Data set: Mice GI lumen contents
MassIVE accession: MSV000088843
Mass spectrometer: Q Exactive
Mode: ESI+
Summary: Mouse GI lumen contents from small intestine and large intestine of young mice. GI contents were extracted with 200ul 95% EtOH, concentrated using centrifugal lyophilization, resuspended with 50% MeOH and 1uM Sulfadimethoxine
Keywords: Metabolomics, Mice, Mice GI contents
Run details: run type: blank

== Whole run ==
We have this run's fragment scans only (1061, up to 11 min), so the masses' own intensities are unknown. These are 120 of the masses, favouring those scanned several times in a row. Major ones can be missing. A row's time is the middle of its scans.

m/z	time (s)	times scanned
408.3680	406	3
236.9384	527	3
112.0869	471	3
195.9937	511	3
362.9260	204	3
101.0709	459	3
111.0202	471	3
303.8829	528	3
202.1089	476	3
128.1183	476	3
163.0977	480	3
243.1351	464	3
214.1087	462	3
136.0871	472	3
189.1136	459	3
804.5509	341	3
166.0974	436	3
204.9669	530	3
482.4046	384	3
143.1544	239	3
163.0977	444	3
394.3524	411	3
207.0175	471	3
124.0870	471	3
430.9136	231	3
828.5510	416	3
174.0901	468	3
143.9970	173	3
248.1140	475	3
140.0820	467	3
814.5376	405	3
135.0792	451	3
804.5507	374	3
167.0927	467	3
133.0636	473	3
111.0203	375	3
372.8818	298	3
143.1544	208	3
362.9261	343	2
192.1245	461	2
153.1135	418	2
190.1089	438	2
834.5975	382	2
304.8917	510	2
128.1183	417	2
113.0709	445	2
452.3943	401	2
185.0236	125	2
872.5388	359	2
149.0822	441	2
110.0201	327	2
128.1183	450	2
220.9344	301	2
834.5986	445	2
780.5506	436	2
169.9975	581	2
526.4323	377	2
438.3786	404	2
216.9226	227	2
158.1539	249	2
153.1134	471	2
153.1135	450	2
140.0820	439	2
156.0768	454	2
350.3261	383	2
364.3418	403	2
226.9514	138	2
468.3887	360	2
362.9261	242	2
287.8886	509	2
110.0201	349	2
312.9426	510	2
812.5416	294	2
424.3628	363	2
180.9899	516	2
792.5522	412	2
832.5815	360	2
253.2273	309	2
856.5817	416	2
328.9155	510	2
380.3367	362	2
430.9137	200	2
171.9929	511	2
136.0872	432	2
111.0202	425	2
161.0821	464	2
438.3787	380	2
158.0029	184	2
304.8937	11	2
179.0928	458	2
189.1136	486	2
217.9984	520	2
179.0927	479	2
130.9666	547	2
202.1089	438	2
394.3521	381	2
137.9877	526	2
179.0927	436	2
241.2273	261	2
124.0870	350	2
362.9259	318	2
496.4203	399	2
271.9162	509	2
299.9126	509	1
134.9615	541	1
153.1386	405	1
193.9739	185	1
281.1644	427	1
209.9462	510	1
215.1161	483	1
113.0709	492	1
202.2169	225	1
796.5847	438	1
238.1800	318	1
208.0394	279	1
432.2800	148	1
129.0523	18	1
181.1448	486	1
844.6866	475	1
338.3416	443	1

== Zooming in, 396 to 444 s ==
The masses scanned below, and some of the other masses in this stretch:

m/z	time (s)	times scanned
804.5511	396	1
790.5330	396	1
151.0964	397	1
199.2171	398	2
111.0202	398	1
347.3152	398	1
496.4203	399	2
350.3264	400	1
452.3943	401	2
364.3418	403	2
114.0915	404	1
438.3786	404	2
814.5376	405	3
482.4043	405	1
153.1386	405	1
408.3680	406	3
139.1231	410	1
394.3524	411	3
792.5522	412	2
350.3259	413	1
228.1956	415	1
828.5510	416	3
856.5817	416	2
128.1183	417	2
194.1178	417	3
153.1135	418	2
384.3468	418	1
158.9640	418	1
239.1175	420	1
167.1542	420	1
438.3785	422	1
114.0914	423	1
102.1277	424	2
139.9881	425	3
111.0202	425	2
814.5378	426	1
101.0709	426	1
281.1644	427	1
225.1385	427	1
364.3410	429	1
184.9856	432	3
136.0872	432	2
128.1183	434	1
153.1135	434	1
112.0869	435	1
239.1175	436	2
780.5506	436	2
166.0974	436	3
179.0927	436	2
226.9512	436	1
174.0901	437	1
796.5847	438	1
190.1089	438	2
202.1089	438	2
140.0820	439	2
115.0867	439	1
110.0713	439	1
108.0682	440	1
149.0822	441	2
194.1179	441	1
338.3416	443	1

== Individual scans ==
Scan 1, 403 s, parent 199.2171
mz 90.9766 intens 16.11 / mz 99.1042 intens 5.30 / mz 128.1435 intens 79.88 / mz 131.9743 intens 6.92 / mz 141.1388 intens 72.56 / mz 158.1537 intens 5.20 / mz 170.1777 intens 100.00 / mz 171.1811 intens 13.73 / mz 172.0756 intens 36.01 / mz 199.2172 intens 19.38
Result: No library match. Ranked ion formulas (unconfirmed): C12H27N2+, score 0.44. By mass alone: 141.1388 C8H17N2+, 128.1435 C8H18N+.

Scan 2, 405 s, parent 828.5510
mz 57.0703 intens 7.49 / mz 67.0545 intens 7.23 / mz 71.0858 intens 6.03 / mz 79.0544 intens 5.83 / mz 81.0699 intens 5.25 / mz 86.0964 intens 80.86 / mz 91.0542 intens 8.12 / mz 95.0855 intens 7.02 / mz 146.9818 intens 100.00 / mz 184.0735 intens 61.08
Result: C46H80NNaO8P+; most likely C46H80NO8P as [M+Na]+. No structure assigned. Confidence 0.82.
Peaks:
- m/z 57.0703 C4H9+
- m/z 67.0545 C5H7+
- m/z 71.0858 C5H11+
- m/z 79.0544 C6H7+
- m/z 81.0699 C6H9+
- m/z 86.0964 C5H12N+
- m/z 91.0542 C7H7+
- m/z 95.0855 C7H11+
- m/z 146.9818 C2H5NaO4P+

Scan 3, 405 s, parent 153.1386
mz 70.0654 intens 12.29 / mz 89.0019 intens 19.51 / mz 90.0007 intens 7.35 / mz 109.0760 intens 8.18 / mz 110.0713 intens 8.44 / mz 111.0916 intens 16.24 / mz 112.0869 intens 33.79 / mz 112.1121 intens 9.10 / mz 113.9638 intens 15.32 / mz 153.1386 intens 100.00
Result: The ion is C9H17N2+. A better scan would help confirm this.

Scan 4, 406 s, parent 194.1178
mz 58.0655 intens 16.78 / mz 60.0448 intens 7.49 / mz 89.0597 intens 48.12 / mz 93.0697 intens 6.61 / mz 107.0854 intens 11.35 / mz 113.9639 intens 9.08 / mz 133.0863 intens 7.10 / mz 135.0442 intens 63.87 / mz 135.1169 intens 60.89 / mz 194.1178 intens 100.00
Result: Best ion formula, uncertain: C11H16NO2+. Confidence 0.80.
Peaks:
- m/z 58.0655 C3H8N+
- m/z 60.0448 C2H6NO+
- m/z 93.0697 C7H9+
- m/z 107.0854 C8H11+ (loss of C3H5NO2)
- m/z 135.0442 C8H7O2+ (loss of C3H9N)
- m/z 135.1169 C10H15+ (loss of CHNO2)
- m/z 194.1178 C11H16NO2+ precursor

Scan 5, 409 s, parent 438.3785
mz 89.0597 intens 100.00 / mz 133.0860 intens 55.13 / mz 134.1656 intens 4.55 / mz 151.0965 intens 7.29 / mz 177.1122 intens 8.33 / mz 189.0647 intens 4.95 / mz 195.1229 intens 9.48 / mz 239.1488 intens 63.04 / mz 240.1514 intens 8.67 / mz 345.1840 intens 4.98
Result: C23H52NO6+; most likely C23H48O6 as [M+NH4]+. No structure assigned. Confidence 0.89.
Possible structures for C23H48O6 [M+NH4]+ (probability):
- 0.13 2-[2-[2-[2-(2-tridecoxyethoxy)ethoxy]ethoxy]ethoxy]ethanol, CCCCCCCCCCCCCOCCOCCOCCOCCOCCO
- 0.08 CCCCCCCCCCCC(C)OCCOCCOCCOCCOCCO (in silico)
- 0.03 CCCCCCCC(CCCCC)OCCOCCOCCOCCOCCO
- 0.76 other
Peaks:
- m/z 151.0965 C6H15O4+
- m/z 195.1229 C8H19O5+
- m/z 239.1488 C10H23O6+

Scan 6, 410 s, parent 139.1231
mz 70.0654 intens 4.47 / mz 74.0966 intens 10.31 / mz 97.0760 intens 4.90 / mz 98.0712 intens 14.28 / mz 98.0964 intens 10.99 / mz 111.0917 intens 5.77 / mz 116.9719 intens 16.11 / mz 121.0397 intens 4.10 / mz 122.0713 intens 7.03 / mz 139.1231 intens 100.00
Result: Best ion formula, uncertain: C8H15N2+. This spectrum alone may not be enough to confirm it.

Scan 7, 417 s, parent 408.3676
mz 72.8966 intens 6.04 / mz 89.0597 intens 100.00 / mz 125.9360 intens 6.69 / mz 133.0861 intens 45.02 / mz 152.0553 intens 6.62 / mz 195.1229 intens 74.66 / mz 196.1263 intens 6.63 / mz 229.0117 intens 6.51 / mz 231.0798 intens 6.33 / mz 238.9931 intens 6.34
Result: Tentatively 2-[2-[2-(2-tetradecoxyethoxy)ethoxy]ethoxy]ethanol, CCCCCCCCCCCCCCOCCOCCOCCOCCO or a related isomer (C22H46O5, [M+NH4]+). Confidence 0.61.
Peaks:
- m/z 195.1229 C8H19O5+

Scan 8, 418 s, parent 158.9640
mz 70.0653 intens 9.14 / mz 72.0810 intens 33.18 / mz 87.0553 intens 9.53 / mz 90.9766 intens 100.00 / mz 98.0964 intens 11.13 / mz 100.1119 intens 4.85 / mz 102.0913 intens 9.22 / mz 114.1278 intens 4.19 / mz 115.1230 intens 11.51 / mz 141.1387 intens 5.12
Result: Likely salt cluster ion. A better scan would help confirm this. Confidence 0.78.

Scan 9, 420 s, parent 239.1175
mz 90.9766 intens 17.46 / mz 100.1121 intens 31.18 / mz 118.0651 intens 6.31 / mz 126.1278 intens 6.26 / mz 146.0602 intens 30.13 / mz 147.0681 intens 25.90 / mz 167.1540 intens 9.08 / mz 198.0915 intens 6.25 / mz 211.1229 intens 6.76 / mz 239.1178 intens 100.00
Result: C15H15N2O+; most likely C15H14N2O as [M+H]+. No structure assigned. A better scan would help confirm this. Confidence 0.85.
Possible structures for C15H14N2O [M+H]+ (probability):
- 0.09 1-methyl-3-(pyridin-4-ylmethyl)-3H-indol-2-one, CN1C(=O)C(Cc2ccncc2)c2ccccc21
- 0.03 1-methyl-3-(pyridin-3-ylmethyl)-3H-indol-2-one, CN1C(=O)C(Cc2cccnc2)c2ccccc21
- 0.88 other
Peaks:
- m/z 118.0651 C8H8N+
- m/z 146.0602 C9H8NO+ (loss of C6H7N)
- m/z 147.0681 C9H9NO+•
- m/z 198.0915 C13H12NO+ (loss of C2H3N)
- m/z 211.1229 C14H15N2+ (loss of CO)
- m/z 239.1178 C15H15N2O+ precursor

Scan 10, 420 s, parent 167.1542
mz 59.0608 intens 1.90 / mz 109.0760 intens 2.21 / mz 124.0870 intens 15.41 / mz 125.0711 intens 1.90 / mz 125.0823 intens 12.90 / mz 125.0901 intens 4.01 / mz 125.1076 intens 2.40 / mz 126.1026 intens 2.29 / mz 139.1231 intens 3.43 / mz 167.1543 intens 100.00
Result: Best ion formula, uncertain: C10H19N2+. This spectrum alone may not be enough to confirm it.

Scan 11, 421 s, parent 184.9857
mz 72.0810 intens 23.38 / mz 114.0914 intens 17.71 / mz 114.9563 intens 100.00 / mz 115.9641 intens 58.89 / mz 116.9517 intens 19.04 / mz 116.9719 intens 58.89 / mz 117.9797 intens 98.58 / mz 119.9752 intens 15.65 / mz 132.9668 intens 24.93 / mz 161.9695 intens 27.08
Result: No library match. No confident formula.

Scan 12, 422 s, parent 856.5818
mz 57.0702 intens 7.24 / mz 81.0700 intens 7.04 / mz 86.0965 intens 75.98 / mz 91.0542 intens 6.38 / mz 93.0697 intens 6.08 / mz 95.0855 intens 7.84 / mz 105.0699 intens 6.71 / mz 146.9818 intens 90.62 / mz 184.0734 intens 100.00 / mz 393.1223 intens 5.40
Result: Best ion formula, uncertain: C48H84NNaO8P+. Confidence 0.52.
Peaks:
- m/z 57.0702 C4H9+
- m/z 81.0700 C6H9+
- m/z 86.0965 C5H12N+
- m/z 91.0542 C7H7+
- m/z 93.0697 C7H9+
- m/z 95.0855 C7H11+
- m/z 105.0699 C8H9+
- m/z 146.9818 C2H5NaO4P+

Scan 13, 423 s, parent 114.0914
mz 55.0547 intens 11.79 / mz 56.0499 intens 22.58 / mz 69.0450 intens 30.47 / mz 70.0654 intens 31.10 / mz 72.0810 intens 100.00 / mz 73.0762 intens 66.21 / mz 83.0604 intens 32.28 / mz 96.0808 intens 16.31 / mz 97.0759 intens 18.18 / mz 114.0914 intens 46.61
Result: C6H12NO+; most likely C6H11NO as [M+H]+. No structure assigned. Confidence 0.76.
Peaks:
- m/z 55.0547 C4H7+ (loss of C2H5NO)
- m/z 56.0499 C3H6N+ (loss of C3H6O)
- m/z 70.0654 C4H8N+ (loss of C2H4O)
- m/z 72.0810 C4H10N+ (loss of C2H2O)
- m/z 96.0808 C6H10N+ (loss of H2O)
- m/z 114.0914 C6H12NO+ precursor

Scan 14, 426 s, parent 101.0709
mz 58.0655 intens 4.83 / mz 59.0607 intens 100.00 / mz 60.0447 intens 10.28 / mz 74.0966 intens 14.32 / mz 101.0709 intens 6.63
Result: C4H9N2O+; most likely C4H8N2O as [M+H]+. No structure assigned. Confidence 0.78.
Possible structures for C4H8N2O [M+H]+ (probability):
- 0.19 N-(1-aminoethenyl)acetamide, C=C(N)NC(C)=O
- 0.07 N-(methyliminomethyl)acetamide, CN=CNC(C)=O
- 0.74 other
Peaks:
- m/z 58.0655 C3H8N+ (loss of HNCO)
- m/z 59.0607 C2H7N2+ (loss of C2H2O)
- m/z 60.0447 C2H6NO+ (loss of C2H3N)
- m/z 101.0709 C4H9N2O+ precursor

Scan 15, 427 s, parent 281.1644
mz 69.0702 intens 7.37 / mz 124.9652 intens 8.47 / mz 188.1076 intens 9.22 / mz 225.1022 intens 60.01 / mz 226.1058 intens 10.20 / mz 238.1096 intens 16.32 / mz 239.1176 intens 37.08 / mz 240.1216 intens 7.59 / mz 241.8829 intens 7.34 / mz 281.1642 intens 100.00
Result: C18H21N2O+; most likely C18H20N2O as [M+H]+. No structure assigned. Confidence 0.72.
Possible structures for C18H20N2O [M+H]+ (probability):
- 0.14 3,3-dimethyl-9-(prop-2-enylamino)-2,4-dihydroacridin-1-one, C=CCNc1c2c(nc3ccccc13)CC(C)(C)CC2=O
- 0.86 other
Peaks:
- m/z 69.0702 C5H9+
- m/z 188.1076 C12H14NO+ (loss of C6H7N)
- m/z 225.1022 C14H13N2O+ (loss of C4H8)
- m/z 238.1096 C15H14N2O+•
- m/z 239.1176 C15H15N2O+ (loss of C3H6)
- m/z 281.1642 C18H21N2O+ precursor

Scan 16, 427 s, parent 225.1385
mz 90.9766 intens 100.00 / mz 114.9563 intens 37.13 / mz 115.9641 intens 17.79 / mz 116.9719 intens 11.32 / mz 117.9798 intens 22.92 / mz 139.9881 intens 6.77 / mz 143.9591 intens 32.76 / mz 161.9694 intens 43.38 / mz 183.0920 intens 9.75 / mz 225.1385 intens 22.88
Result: Best ion formula, uncertain: C15H17N2+. This spectrum alone may not be enough to confirm it. Much of the strong signal is not assigned to this ion.

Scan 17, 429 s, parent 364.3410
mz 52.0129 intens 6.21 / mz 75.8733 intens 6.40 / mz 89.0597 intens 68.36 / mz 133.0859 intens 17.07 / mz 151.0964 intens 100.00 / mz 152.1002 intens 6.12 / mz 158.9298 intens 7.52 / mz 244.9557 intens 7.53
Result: Tentatively 2-[2-(2-tetradecoxyethoxy)ethoxy]ethanol, CCCCCCCCCCCCCCOCCOCCOCCO or a related isomer (C20H42O4, [M+NH4]+). Confidence 0.58. Likely class: Organooxygen compounds.
Peaks:
- m/z 151.0964 C6H15O4+

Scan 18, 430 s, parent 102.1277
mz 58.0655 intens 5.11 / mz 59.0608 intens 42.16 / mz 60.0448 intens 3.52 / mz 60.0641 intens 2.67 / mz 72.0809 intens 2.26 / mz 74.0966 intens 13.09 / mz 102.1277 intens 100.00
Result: The ion is C6H16N+.

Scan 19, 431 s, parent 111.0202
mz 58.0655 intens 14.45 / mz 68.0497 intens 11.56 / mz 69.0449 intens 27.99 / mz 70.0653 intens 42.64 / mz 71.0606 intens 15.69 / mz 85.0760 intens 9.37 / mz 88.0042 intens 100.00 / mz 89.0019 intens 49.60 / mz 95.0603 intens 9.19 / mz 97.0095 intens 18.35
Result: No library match. No confident formula.

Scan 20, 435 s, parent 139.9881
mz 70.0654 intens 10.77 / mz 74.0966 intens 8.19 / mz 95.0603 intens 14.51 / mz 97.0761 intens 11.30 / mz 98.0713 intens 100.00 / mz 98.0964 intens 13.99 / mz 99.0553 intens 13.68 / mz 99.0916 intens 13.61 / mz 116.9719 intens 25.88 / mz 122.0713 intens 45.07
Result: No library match. No confident formula.

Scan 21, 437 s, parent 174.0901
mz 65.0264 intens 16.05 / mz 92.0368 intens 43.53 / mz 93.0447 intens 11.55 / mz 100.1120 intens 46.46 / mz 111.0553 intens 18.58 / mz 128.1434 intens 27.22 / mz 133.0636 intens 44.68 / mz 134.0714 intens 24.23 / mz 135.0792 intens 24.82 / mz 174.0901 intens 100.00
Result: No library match. No confident formula. By mass alone: 134.0714 C7H8N3+, 100.1120 C6H14N+.

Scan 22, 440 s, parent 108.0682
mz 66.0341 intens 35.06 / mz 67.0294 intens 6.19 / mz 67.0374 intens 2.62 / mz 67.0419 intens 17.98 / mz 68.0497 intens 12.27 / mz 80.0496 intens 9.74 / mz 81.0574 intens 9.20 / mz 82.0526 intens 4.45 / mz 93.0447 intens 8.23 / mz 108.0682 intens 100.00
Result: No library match. No confident formula. Losses from the precursor: HCN to 81.0574. By mass alone: 93.0447 C5H5N2+, 80.0496 C5H6N+, 68.0497 C4H6N+, 67.0294 C3H3N2+, 66.0341 C4H4N+.

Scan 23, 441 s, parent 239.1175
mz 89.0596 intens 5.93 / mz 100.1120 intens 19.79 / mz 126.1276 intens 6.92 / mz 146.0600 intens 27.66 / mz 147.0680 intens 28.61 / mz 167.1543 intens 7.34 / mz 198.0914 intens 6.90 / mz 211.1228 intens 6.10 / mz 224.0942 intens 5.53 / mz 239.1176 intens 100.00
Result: C15H15N2O+; most likely C15H14N2O as [M+H]+. No structure assigned. A better scan would help confirm this. Confidence 0.84.
Possible structures for C15H14N2O [M+H]+ (probability):
- 0.09 1-methyl-3-(pyridin-4-ylmethyl)-3H-indol-2-one, CN1C(=O)C(Cc2ccncc2)c2ccccc21
- 0.03 1-methyl-3-(pyridin-3-ylmethyl)-3H-indol-2-one, CN1C(=O)C(Cc2cccnc2)c2ccccc21
- 0.88 other
Peaks:
- m/z 146.0600 C9H8NO+ (loss of C6H7N)
- m/z 147.0680 C9H9NO+•
- m/z 198.0914 C13H12NO+ (loss of C2H3N)
- m/z 211.1228 C14H15N2+ (loss of CO)
- m/z 224.0942 C14H12N2O+•
- m/z 239.1176 C15H15N2O+ precursor

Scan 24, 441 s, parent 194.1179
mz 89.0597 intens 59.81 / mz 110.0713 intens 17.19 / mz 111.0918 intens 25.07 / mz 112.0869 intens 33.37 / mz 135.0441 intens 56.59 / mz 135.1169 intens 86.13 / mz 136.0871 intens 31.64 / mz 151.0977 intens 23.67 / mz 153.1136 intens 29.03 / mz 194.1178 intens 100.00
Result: Best ion formula, uncertain: C11H16NO2+. This spectrum alone may not be enough to confirm it.

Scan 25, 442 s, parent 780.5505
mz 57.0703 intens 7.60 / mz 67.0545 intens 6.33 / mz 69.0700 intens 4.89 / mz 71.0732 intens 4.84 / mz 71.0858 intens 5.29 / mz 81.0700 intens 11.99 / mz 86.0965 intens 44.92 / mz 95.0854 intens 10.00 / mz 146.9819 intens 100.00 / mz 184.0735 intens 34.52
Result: Best ion formula, uncertain: C44H79NO8P+. Much of the strong signal is not assigned to this ion.

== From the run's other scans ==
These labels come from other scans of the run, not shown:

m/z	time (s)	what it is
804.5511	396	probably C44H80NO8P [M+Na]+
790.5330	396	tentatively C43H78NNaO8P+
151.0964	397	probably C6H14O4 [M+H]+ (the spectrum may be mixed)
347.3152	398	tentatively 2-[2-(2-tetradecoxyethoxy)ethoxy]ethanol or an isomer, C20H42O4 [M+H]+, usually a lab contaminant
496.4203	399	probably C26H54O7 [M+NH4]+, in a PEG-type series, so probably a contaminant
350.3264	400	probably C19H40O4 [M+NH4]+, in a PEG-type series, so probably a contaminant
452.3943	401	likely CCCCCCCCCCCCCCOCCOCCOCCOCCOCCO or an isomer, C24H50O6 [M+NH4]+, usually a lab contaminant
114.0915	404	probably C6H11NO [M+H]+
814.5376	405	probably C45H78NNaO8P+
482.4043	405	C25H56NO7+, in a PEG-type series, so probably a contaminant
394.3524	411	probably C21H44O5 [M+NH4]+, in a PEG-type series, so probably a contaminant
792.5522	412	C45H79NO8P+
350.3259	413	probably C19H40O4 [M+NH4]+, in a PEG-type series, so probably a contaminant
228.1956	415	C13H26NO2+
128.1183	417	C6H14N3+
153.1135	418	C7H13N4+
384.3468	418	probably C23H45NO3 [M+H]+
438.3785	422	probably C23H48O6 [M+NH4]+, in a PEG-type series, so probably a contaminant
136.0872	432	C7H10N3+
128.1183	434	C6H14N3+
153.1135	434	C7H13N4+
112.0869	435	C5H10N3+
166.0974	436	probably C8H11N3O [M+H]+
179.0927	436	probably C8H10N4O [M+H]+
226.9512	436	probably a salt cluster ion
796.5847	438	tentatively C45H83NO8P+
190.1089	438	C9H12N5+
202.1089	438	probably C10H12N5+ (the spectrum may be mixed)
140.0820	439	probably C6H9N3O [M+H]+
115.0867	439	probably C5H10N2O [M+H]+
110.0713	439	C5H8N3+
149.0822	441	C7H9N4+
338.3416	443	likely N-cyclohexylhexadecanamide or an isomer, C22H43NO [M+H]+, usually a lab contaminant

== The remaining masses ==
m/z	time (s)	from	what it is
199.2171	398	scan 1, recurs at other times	unknown (perhaps background, or a peak's tail)
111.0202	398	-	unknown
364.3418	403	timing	probably [M+NH4]+ of the molecule that gives 347.3152 (tentatively 2-[2-(2-tetradecoxyethoxy)ethoxy]ethanol or an isomer), usually a lab contaminant
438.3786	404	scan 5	probably C23H48O6 [M+NH4]+, in a PEG-type series, so probably a contaminant
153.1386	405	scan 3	probably C9H17N2+
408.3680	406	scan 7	tentatively 2-[2-[2-(2-tetradecoxyethoxy)ethoxy]ethoxy]ethanol or an isomer, C22H46O5 [M+NH4]+, usually a lab contaminant
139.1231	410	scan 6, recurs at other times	tentatively C8H15N2+ (perhaps background, or a peak's tail)
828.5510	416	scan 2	probably C46H80NO8P [M+Na]+
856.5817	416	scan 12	tentatively C48H84NNaO8P+
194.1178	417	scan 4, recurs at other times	tentatively C11H16NO2+ (perhaps background, or a peak's tail)
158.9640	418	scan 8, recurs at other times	probably a salt cluster ion (perhaps background, or a peak's tail)
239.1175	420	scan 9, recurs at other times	probably C15H14N2O [M+H]+ (perhaps background, or a peak's tail)
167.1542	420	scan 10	tentatively C10H19N2+
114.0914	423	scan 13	probably C6H11NO [M+H]+
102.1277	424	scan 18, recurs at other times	probably C6H16N+ (perhaps background, or a peak's tail)
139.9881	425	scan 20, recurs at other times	unknown (perhaps background, or a peak's tail)
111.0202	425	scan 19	unknown
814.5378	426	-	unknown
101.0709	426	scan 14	probably C4H8N2O [M+H]+
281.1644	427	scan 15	probably C18H20N2O [M+H]+
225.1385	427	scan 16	tentatively C15H17N2+ (the spectrum may be mixed)
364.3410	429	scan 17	tentatively 2-[2-(2-tetradecoxyethoxy)ethoxy]ethanol or an isomer, C20H42O4 [M+NH4]+, usually a lab contaminant
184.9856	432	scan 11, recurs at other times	unknown (perhaps background, or a peak's tail)
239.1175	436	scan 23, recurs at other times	probably C15H14N2O [M+H]+ (perhaps background, or a peak's tail)
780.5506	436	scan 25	tentatively C44H79NO8P+ (the spectrum may be mixed)
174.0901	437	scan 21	unknown
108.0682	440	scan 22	unknown
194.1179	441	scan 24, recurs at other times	tentatively C11H16NO2+ (perhaps background, or a peak's tail)

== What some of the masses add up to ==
- At 398 s, 2 masses probably come from one molecule, tentatively 2-[2-(2-tetradecoxyethoxy)ethoxy]ethanol or an isomer (C20H42O4), usually a lab contaminant: 347.3152 [M+H]+ and 364.3418 [M+NH4]+.